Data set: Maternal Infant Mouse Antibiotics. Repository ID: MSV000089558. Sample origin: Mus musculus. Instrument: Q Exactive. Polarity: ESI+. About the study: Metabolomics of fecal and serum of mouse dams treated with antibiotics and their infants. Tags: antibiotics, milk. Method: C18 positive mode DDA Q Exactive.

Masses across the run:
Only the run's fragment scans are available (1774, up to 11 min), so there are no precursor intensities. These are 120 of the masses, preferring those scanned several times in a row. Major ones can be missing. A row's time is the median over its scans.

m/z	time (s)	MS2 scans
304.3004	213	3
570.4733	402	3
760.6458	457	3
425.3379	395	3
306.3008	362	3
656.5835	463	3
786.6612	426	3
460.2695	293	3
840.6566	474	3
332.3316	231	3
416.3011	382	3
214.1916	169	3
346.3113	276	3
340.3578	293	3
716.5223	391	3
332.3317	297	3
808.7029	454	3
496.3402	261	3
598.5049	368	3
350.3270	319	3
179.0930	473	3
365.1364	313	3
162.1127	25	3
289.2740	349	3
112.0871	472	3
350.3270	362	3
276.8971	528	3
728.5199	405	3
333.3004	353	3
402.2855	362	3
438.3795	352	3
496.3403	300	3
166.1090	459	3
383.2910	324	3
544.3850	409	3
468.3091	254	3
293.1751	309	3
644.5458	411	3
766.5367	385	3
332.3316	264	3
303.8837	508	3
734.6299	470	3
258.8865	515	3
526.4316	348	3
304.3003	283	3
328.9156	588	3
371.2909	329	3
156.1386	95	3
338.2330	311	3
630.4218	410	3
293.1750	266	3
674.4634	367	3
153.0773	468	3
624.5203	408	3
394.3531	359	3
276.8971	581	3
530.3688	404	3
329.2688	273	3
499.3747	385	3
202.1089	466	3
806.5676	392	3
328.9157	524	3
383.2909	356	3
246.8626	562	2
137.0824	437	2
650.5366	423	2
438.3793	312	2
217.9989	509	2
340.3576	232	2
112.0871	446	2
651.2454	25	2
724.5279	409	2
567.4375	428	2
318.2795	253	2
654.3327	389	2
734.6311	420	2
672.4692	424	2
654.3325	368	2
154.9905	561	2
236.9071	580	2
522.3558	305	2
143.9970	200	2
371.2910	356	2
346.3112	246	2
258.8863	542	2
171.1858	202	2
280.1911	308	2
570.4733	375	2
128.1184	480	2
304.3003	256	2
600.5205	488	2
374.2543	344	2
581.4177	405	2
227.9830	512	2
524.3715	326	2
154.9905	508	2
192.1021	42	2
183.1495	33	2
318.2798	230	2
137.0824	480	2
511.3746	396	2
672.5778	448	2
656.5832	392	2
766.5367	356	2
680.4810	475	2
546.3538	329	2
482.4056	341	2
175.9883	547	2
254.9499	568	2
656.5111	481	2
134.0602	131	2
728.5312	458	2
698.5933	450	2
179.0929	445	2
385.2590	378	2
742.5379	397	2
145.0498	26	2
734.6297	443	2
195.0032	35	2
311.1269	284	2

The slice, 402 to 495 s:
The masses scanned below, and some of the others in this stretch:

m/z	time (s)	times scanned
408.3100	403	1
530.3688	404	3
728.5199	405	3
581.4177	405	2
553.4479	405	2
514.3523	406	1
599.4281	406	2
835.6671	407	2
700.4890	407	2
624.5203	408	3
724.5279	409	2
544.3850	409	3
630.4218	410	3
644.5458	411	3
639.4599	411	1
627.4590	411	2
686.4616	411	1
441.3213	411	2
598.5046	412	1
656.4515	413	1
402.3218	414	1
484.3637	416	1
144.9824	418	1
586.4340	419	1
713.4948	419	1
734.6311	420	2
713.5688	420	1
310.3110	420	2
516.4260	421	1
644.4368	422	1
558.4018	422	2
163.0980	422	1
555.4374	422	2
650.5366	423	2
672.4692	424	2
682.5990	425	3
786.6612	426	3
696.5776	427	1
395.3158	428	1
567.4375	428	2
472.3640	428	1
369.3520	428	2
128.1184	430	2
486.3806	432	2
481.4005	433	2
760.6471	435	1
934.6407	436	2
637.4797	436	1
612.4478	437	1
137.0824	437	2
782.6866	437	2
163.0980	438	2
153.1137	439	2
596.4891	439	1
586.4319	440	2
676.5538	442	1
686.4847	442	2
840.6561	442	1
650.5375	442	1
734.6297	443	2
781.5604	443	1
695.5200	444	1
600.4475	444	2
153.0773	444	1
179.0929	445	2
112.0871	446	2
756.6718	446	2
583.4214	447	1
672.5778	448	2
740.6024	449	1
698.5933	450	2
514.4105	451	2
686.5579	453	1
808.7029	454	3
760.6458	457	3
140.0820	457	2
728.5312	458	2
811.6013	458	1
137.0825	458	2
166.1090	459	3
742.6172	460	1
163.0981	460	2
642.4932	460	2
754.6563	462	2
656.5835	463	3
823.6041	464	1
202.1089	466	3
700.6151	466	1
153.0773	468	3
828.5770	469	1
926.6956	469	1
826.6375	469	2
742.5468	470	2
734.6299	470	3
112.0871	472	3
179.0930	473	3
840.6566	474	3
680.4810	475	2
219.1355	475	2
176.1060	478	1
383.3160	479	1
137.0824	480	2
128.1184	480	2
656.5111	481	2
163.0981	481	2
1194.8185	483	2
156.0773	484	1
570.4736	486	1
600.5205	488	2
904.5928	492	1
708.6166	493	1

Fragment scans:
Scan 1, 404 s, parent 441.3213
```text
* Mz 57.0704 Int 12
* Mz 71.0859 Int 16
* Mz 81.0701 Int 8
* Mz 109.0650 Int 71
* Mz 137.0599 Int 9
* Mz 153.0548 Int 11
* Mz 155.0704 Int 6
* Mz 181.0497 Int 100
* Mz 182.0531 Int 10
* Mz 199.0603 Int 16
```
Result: Fragment formulas: 199.0603 C9H11O5+, 181.0497 C9H9O4+, 109.0650 C7H9O+. Best ion formula, uncertain: C25H45O6+. Confidence 0.59.
Ranked candidates for C25H44O6 [M+H]+: 3,4-bis(2-ethylhexoxycarbonyl)cyclohexane-1-carboxylic acid, CCCCC(CC)COC(=O)C1CCC(C(=O)O)CC1C(=O)OCC(CC)CCCC (9%); 3,5-bis(2-ethylhexoxycarbonyl)cyclohexane-1-carboxylic acid, CCCCC(CC)COC(=O)C1CC(C(=O)O)CC(C(=O)OCC(CC)CCCC)C1 (5%); 2,5-bis(2-ethylhexoxycarbonyl)cyclohexane-1-carboxylic acid, CCCCC(CC)COC(=O)C1CCC(C(=O)OCC(CC)CCCC)C(C(=O)O)C1 (5%); CC(C)CCCCCOC(=O)C1CCC(C(=O)O)CC1C(=O)OCCCCCC(C)C (4%); 3,4-bis(octoxycarbonyl)cyclohexane-1-carboxylic acid, CCCCCCCCOC(=O)C1CCC(C(=O)O)CC1C(=O)OCCCCCCCC (3%); not listed (74%)

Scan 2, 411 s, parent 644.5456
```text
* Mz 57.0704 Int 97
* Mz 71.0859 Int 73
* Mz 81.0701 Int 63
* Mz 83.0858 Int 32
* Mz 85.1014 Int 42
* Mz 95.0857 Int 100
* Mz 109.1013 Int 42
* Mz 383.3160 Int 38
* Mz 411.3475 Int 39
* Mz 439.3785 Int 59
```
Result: Assigned ions: 95.0857 C7H11+, 81.0701 C6H9+, 71.0859 C5H11+, 57.0704 C4H9+. Best ion formula, uncertain: C37H74NO7+.

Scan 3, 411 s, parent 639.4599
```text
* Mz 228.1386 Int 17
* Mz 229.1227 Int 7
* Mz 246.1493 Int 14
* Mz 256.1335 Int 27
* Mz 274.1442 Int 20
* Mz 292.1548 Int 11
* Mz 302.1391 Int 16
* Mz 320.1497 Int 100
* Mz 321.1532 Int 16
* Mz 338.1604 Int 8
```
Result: Best ion formula, uncertain: C38H64NaO6+. This ion alone may not settle the call. Much of the strong signal is not assigned to this ion.

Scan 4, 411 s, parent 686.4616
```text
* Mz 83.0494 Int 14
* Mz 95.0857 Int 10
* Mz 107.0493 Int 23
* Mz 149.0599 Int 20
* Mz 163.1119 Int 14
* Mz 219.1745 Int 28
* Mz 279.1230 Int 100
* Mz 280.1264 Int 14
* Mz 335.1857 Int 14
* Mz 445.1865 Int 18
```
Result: Ion C40H64NO8+, likely [M+NH4]+ of C40H60O8; structure open. Confidence 0.84. Likely class: Benzene and substituted derivatives.
Ranked candidates for C40H60O8 [M+NH4]+: CC(C)(C)c1cc(CCC(=O)OCC2(COC(=O)CCc3cc(C(C)(C)C)c(O)c(C(C)(C)C)c3)COCOC2)cc(C(C)(C)C)c1O (in silico) (14%); CC(COC=O)(COC(=O)CCc1cc(C(C)(C)C)c(O)c(C(C)(C)C)c1)COC(=O)CCc1cc(C(C)(C)C)c(O)c(C(C)(C)C)c1 (5%); not listed (81%)

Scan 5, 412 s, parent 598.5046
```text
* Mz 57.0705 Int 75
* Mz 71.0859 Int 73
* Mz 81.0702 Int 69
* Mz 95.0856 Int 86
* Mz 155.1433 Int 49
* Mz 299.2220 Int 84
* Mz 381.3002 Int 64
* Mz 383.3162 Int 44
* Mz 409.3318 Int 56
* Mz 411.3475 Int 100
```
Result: Assigned ions: 411.3475 C25H47O4+, 299.2220 C17H31O4+, 95.0856 C7H11+. Best ion formula, uncertain: C35H68NO6+. Confidence 0.74.

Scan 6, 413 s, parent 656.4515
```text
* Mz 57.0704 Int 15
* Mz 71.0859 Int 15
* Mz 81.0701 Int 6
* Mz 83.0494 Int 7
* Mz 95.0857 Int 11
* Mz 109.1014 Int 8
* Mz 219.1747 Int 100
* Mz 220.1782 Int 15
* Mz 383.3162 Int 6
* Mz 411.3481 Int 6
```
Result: Tentative formulas, best first: C39H62NO7+ 0.22. By mass alone: 109.1014 C8H13+, 95.0857 C7H11+, 83.0494 C5H7O+, 71.0859 C5H11+, 57.0704 C4H9+.

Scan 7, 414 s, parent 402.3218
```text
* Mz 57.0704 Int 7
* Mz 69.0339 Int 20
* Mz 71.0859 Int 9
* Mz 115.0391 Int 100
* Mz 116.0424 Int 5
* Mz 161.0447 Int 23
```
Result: Ion formula C22H44NO5+; adduct and structure open. Confidence 1.00.

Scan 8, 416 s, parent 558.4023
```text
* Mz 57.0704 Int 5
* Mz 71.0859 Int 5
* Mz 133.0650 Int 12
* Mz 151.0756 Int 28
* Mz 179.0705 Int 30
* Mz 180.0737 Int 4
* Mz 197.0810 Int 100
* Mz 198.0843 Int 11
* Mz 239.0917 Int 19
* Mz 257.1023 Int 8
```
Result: Fragment formulas: 257.1023 C12H17O6+, 239.0917 C12H15O5+, 197.0810 C10H13O4+, 179.0705 C10H11O3+, 151.0756 C9H11O2+, 133.0650 C9H9O+. Ion C30H56NO8+, likely [M+NH4]+ of C30H52O8; structure open. Confidence 0.84.

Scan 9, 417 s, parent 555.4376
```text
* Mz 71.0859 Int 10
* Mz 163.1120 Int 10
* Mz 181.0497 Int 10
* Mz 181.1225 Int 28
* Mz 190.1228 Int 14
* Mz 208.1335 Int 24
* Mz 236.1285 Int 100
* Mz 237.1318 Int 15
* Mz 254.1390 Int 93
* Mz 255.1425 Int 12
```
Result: Assigned product ions: 254.1390 C13H20NO4+, 236.1285 C13H18NO3+. Best ion formula, uncertain: C31H59N2O6+. Confidence 0.57.

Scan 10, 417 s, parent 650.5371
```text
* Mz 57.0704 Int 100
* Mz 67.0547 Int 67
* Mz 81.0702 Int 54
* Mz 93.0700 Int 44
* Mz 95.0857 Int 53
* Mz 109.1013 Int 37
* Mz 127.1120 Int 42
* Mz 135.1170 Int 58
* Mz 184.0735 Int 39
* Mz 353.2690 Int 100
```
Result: [M+NH4]+ of TG 36:3, C39H68O6 (rule-based lipid annotation).

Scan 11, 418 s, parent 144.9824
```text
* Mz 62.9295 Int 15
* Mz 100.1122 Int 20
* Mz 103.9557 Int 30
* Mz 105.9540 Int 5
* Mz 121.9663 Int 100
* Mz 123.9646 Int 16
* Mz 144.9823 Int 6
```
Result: Likely inorganic or metal-containing ion. Confidence 0.80.

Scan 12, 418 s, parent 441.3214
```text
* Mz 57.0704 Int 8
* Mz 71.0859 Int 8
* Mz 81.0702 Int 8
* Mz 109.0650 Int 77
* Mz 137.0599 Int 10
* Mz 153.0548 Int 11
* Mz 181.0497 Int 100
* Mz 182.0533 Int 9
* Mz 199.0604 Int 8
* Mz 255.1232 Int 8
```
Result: Fragment formulas: 181.0497 C9H9O4+, 153.0548 C8H9O3+, 109.0650 C7H9O+. Best ion formula, uncertain: C25H45O6+. Confidence 0.59.
Ranked candidates for C25H44O6 [M+H]+: 3,4-bis(2-ethylhexoxycarbonyl)cyclohexane-1-carboxylic acid, CCCCC(CC)COC(=O)C1CCC(C(=O)O)CC1C(=O)OCC(CC)CCCC (9%); 3,5-bis(2-ethylhexoxycarbonyl)cyclohexane-1-carboxylic acid, CCCCC(CC)COC(=O)C1CC(C(=O)O)CC(C(=O)OCC(CC)CCCC)C1 (5%); 2,5-bis(2-ethylhexoxycarbonyl)cyclohexane-1-carboxylic acid, CCCCC(CC)COC(=O)C1CCC(C(=O)OCC(CC)CCCC)C(C(=O)O)C1 (5%); CC(C)CCCCCOC(=O)C1CCC(C(=O)O)CC1C(=O)OCCCCCC(C)C (4%); 3,4-bis(octoxycarbonyl)cyclohexane-1-carboxylic acid, CCCCCCCCOC(=O)C1CCC(C(=O)O)CC1C(=O)OCCCCCCCC (3%); not listed (74%)

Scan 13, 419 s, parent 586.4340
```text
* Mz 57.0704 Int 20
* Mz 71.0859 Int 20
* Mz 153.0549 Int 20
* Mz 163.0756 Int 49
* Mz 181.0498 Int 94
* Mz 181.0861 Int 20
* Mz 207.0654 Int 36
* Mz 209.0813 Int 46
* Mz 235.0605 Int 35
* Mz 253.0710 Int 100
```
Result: Fragments: 253.0710 C12H13O6+, 181.0498 C9H9O4+. Ion C32H60NO8+, likely [M+NH4]+ of C32H56O8; structure open. Confidence 0.77.

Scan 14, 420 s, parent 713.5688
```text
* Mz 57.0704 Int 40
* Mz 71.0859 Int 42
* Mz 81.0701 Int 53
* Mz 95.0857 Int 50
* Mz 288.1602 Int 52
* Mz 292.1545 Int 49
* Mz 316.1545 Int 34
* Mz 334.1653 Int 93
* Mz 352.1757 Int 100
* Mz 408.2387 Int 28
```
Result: Ion formula C43H78NaO6+; adduct and structure open. This scan alone may not settle the call. Much of the strong signal is not assigned to this ion.

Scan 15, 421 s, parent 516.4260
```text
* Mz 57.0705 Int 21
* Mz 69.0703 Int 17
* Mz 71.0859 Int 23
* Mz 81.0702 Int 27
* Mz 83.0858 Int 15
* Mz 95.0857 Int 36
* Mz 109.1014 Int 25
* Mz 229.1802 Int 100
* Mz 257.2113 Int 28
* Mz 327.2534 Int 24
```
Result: Best ion formula, uncertain: C29H58NO6+.

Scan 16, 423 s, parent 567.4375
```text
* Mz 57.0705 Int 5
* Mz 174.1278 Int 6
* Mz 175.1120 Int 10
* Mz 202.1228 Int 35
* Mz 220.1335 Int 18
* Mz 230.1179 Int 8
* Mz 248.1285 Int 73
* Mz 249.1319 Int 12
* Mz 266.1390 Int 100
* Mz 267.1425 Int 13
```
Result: Best ion formula, uncertain: C32H59N2O6+. Confidence 0.66.

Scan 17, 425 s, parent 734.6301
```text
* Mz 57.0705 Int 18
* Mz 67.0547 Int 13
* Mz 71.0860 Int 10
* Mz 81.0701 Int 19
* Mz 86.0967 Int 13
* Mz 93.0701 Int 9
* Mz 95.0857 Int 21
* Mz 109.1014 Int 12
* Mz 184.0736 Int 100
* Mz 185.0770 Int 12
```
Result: By mass alone: 95.0857 C7H11+, 86.0967 C5H12N+, 81.0701 C6H9+, 67.0547 C5H7+, 57.0705 C4H9+.

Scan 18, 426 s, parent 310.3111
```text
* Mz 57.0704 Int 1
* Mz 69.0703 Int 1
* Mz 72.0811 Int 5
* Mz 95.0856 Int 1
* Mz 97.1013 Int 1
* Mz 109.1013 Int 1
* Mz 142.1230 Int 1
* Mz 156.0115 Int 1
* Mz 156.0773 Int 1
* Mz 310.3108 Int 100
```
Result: Peaks explained: 97.1013 C7H13+, 95.0856 C7H11+, 72.0811 C4H10N+, 57.0704 C4H9+. Ion C20H40NO+, likely [M+H]+ of C20H39NO; structure open. Confidence 0.90.
Ranked candidates for C20H39NO [M+H]+: 1-Hexadecanoylpyrrolidine, CCCCCCCCCCCCCCCC(=O)N1CCCC1 (32%); not listed (68%)

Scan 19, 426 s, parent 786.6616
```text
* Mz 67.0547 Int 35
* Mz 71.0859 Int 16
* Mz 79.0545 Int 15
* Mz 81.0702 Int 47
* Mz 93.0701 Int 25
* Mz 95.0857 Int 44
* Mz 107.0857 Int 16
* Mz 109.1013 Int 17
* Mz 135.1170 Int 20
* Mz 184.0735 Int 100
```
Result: By mass alone: 135.1170 C10H15+, 95.0857 C7H11+, 93.0701 C7H9+, 81.0702 C6H9+, 67.0547 C5H7+.

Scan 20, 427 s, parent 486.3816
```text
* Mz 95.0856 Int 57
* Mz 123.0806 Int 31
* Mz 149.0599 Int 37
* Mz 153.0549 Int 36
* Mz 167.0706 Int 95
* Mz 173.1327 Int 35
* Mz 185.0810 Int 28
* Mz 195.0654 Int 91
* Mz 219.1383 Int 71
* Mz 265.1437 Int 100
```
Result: By mass alone: 173.1327 C13H17+, 167.0706 C9H11O3+, 153.0549 C8H9O3+, 123.0806 C8H11O+, 95.0856 C7H11+.

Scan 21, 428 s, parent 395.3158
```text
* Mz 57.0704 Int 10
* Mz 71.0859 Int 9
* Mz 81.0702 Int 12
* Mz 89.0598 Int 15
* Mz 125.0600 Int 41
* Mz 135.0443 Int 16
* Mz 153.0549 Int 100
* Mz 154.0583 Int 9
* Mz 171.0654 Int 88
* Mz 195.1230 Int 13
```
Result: Fragments: 171.0654 C8H11O4+, 153.0549 C8H9O3+, 135.0443 C8H7O2+, 125.0600 C7H9O2+. Ion C24H43O4+, likely [M+H]+ of C24H42O4; structure open. Confidence 0.96.

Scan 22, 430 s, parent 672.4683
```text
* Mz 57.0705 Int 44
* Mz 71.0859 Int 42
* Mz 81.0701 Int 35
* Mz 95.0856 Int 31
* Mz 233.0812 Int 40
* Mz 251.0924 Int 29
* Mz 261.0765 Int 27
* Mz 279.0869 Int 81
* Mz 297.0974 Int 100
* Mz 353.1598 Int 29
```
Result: Best ion formula, uncertain: C36H66NO10+. Confidence 0.53.

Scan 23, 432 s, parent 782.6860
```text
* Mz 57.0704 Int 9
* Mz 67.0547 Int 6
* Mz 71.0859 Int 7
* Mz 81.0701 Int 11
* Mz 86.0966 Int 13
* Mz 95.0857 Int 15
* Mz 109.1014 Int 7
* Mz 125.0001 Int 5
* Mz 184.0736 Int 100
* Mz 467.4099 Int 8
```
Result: By mass alone: 95.0857 C7H11+, 86.0966 C5H12N+, 81.0701 C6H9+, 71.0859 C5H11+, 57.0704 C4H9+.

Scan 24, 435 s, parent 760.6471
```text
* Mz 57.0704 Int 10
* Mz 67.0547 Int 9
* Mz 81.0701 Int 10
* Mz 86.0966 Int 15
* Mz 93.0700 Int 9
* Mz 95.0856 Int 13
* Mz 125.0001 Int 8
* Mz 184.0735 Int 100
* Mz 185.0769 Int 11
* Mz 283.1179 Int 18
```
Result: By mass alone: 95.0856 C7H11+, 86.0966 C5H12N+, 81.0701 C6H9+, 67.0547 C5H7+, 57.0704 C4H9+.

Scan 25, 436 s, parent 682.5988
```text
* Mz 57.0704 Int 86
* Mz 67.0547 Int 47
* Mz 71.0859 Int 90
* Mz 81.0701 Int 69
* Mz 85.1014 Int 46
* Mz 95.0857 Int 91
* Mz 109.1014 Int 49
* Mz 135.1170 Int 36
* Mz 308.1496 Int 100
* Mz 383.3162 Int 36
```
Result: Ion formula C41H80NO6+; adduct and structure open. Confidence 0.96. Likely class: Glycerolipids.

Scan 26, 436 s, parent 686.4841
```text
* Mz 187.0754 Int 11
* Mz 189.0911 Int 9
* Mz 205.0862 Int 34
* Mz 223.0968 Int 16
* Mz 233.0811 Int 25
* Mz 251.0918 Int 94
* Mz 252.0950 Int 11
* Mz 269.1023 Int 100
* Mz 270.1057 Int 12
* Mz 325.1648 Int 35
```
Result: Ion C37H68NO10+, likely [M+NH4]+ of C37H64O10; structure open. Confidence 0.74.

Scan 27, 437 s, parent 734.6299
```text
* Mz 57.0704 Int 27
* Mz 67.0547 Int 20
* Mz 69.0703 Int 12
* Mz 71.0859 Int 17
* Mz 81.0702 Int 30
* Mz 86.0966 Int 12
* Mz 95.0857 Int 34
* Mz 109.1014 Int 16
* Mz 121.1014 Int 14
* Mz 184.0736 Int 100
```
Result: By mass alone: 95.0857 C7H11+, 81.0702 C6H9+, 71.0859 C5H11+, 67.0547 C5H7+, 57.0704 C4H9+.

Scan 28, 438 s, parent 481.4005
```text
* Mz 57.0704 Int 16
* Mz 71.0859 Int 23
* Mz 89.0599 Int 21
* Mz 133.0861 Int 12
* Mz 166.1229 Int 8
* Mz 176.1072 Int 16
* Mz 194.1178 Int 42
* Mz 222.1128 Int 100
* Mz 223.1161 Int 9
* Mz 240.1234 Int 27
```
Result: Fragment formulas: 240.1234 C12H18NO4+, 222.1128 C12H16NO3+, 194.1178 C11H16NO2+, 176.1072 C11H14NO+, 71.0859 C5H11+, 57.0704 C4H9+. Ion C28H53N2O4+, likely [M+NH4]+ of C28H49NO4; structure open. Confidence 0.79.

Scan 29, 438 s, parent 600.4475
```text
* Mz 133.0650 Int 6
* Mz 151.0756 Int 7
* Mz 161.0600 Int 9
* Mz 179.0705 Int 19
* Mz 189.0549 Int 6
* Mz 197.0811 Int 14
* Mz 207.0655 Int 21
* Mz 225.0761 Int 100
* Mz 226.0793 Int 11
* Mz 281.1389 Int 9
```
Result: Assigned product ions: 225.0761 C11H13O5+, 207.0655 C11H11O4+, 197.0811 C10H13O4+, 179.0705 C10H11O3+. Ion C33H62NO8+, likely [M+NH4]+ of C33H58O8; structure open. Confidence 0.82.

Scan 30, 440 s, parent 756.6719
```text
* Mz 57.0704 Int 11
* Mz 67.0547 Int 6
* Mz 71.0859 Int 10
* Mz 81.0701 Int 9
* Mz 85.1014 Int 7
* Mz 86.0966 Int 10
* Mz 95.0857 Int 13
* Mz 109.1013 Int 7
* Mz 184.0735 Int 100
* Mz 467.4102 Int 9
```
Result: By mass alone: 95.0857 C7H11+, 86.0966 C5H12N+, 81.0701 C6H9+, 71.0859 C5H11+, 57.0704 C4H9+.

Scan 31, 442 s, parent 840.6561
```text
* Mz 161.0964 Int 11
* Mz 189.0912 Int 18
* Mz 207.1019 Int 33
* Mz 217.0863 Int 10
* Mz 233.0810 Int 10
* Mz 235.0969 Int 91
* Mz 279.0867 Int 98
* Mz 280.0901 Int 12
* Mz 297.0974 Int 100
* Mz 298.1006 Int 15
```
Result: Unassigned.

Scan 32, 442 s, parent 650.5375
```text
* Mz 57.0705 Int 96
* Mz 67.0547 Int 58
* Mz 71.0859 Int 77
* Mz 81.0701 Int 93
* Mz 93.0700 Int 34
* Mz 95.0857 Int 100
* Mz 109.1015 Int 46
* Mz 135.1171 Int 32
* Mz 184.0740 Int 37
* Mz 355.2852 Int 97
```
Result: Tentative formulas, best first: C39H72NO6+ 0.45. By mass alone: 95.0857 C7H11+, 81.0701 C6H9+, 71.0859 C5H11+, 67.0547 C5H7+, 57.0705 C4H9+.

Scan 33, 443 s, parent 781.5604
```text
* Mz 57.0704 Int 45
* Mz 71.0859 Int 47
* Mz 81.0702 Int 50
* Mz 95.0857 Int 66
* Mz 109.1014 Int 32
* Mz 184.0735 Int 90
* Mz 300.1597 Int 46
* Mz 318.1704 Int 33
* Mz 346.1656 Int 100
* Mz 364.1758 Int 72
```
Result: By mass alone: 109.1014 C8H13+, 95.0857 C7H11+, 81.0702 C6H9+, 71.0859 C5H11+, 57.0704 C4H9+.

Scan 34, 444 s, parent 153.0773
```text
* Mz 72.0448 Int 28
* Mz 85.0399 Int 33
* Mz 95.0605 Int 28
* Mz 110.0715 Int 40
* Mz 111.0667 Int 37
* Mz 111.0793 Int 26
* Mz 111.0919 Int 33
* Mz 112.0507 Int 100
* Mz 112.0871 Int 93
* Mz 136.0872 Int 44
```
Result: Best ion formula, uncertain: C6H9N4O+. Confidence 0.85.

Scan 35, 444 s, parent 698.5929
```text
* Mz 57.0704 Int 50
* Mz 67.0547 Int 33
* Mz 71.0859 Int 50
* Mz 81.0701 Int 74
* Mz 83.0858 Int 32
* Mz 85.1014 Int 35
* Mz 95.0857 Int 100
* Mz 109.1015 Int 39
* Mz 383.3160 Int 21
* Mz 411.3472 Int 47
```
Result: Assigned ions: 95.0857 C7H11+, 81.0701 C6H9+. Best ion formula, uncertain: C41H80NO7+.

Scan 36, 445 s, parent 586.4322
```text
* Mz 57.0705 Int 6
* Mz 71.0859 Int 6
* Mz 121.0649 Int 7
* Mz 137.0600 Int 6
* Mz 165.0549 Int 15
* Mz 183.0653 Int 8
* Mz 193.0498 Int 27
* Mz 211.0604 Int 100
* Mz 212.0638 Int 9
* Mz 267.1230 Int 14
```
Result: Assigned product ions: 211.0604 C10H11O5+, 193.0498 C10H9O4+. Best ion formula, uncertain: C32H60NO8+. Confidence 0.62.

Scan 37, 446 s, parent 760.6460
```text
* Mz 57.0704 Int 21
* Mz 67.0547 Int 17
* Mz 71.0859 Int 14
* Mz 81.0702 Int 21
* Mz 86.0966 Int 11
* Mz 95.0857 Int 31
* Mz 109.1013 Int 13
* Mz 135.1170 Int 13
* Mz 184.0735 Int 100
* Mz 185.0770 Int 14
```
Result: By mass alone: 95.0857 C7H11+, 81.0702 C6H9+, 71.0859 C5H11+, 67.0547 C5H7+, 57.0704 C4H9+.

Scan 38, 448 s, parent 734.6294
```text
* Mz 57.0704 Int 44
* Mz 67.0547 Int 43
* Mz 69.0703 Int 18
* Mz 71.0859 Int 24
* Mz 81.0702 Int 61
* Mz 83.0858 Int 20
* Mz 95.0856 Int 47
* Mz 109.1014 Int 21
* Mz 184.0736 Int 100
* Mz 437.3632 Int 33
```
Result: By mass alone: 95.0856 C7H11+, 81.0702 C6H9+, 71.0859 C5H11+, 67.0547 C5H7+, 57.0704 C4H9+.

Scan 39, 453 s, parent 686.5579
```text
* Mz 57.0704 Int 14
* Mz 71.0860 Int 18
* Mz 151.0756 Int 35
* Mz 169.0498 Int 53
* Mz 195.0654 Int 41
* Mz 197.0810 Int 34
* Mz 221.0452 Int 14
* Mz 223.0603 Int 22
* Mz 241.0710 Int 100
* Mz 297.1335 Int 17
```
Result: Fragments: 241.0710 C11H13O6+, 195.0654 C10H11O4+, 169.0498 C8H9O4+, 151.0756 C9H11O2+. Best ion formula, uncertain: C39H76NO8+. Confidence 0.51.

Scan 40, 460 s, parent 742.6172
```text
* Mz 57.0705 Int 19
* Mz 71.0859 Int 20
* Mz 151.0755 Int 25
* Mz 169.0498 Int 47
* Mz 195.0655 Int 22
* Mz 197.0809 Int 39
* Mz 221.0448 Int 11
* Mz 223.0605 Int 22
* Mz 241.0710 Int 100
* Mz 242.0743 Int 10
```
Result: By mass alone: 169.0498 C8H9O4+, 151.0755 C9H11O2+, 71.0859 C5H11+, 57.0705 C4H9+.

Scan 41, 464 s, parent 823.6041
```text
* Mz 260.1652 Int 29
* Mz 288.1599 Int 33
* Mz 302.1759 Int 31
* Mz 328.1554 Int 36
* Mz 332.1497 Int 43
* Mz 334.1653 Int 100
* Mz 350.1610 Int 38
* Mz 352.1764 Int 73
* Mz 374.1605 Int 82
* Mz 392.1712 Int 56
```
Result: No annotation.

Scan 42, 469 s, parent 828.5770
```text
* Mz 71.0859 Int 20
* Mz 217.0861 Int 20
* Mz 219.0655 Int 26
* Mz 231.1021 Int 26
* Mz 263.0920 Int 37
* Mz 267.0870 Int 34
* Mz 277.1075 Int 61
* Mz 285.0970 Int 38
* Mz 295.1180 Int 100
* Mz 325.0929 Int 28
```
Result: By mass alone: 71.0859 C5H11+.

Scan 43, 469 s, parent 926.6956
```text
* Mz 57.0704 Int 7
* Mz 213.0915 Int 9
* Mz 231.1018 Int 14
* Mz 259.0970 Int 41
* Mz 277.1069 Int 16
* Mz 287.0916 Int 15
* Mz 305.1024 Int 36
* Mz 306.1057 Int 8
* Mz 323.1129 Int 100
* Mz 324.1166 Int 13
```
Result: By mass alone: 57.0704 C4H9+.

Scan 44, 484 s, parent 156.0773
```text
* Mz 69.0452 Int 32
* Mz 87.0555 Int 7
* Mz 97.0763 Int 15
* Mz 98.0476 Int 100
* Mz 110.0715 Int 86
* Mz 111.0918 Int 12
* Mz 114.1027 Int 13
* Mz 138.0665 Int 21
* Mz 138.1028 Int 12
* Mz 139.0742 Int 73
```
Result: Fragments: 110.0715 C5H8N3+, 69.0452 C3H5N2+. [M+H]+ of C6H9N3O2, probably histidine, NC(Cc1c[nH]cn1)C(=O)O. Confidence 0.77.
Ranked candidates for C6H9N3O2 [M+H]+: histidine, NC(Cc1c[nH]cn1)C(=O)O (77%); not listed (23%)

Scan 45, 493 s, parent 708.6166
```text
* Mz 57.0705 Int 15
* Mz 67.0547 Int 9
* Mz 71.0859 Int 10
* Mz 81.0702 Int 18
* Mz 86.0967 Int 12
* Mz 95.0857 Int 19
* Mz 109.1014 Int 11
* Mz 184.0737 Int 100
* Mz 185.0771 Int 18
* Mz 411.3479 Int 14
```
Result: By mass alone: 109.1014 C8H13+, 95.0857 C7H11+, 86.0967 C5H12N+, 81.0702 C6H9+, 57.0705 C4H9+.

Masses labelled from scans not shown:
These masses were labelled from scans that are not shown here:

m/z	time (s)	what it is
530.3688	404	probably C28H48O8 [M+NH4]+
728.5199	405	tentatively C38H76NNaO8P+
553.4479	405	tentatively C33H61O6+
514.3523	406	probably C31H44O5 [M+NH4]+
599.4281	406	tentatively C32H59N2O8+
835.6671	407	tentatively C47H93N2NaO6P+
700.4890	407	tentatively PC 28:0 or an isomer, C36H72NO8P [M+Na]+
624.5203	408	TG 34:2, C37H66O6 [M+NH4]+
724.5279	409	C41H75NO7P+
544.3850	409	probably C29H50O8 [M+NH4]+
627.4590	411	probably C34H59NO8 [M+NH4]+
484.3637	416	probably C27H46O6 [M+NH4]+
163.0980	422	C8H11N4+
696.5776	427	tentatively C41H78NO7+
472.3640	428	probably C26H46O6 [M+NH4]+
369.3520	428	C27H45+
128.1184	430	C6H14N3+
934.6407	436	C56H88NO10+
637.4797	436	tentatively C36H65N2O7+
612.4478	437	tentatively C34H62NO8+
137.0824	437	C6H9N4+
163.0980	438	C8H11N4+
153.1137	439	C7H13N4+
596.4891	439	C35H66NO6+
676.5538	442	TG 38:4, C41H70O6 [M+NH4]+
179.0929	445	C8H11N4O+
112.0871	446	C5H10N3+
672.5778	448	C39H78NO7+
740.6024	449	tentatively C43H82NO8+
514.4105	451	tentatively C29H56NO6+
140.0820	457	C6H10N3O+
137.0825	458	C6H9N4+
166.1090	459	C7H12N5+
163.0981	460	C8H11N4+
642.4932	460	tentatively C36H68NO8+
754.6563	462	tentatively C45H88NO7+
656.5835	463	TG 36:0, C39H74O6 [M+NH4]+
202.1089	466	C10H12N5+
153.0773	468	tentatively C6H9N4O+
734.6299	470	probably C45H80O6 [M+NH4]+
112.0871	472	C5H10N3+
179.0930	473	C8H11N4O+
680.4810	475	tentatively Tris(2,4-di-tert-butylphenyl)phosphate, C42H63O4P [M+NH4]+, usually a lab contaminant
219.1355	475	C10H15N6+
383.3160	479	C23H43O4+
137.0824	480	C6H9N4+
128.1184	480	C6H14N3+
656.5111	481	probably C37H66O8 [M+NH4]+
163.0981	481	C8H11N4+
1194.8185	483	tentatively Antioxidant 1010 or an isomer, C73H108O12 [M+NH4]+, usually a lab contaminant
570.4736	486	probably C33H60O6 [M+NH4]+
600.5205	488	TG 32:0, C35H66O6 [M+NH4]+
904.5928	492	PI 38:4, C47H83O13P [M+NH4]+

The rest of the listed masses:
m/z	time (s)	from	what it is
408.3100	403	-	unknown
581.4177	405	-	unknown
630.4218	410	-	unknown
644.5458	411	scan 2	tentatively C37H74NO7+
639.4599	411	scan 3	tentatively C38H64NaO6+ (the spectrum may be mixed)
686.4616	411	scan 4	probably C40H60O8 [M+NH4]+
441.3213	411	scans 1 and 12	tentatively C25H45O6+
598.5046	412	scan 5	tentatively C35H68NO6+
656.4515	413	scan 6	unknown
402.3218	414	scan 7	C22H44NO5+
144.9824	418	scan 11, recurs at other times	probably an inorganic or metal-containing ion (perhaps background, or a peak's tail)
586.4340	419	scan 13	probably C32H56O8 [M+NH4]+
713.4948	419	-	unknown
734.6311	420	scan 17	unknown
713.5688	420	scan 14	probably C43H78NaO6+ (the spectrum may be mixed)
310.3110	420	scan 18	probably C20H39NO [M+H]+
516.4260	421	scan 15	tentatively C29H58NO6+
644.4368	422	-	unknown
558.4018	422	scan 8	probably C30H52O8 [M+NH4]+
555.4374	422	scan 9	tentatively C31H59N2O6+
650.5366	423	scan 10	TG 36:3, C39H68O6 [M+NH4]+
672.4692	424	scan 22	tentatively C36H66NO10+
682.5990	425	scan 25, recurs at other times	C41H80NO6+ (perhaps background, or a peak's tail)
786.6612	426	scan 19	unknown
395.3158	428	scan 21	probably C24H42O4 [M+H]+
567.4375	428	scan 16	tentatively C32H59N2O6+
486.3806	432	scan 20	unknown
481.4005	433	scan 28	probably C28H49NO4 [M+NH4]+
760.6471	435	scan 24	unknown
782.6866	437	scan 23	unknown
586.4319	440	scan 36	tentatively C32H60NO8+
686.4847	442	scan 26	probably C37H64O10 [M+NH4]+
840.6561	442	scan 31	unknown
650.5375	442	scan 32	unknown
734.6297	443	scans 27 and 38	unknown
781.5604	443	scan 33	unknown
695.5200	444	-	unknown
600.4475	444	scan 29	probably C33H58O8 [M+NH4]+
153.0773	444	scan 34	tentatively C6H9N4O+
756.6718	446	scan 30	unknown
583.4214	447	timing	probably [M+H]+ of the molecule that gives 600.4475 (C33H58O8)
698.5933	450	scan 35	tentatively C41H80NO7+
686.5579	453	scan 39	tentatively C39H76NO8+
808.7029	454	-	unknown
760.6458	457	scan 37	unknown
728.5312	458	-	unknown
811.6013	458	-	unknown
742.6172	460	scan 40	unknown
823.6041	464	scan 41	unknown
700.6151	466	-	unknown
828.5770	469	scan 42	unknown
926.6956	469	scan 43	unknown
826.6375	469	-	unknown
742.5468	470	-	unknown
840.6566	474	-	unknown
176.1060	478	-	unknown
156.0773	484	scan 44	likely histidine, C6H9N3O2 [M+H]+
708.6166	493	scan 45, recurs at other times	unknown (perhaps background, or a peak's tail)

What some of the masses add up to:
- At 444 s, 2 masses probably come from one molecule, C33H58O8: 600.4475 [M+NH4]+ and 583.4214 [M+H]+.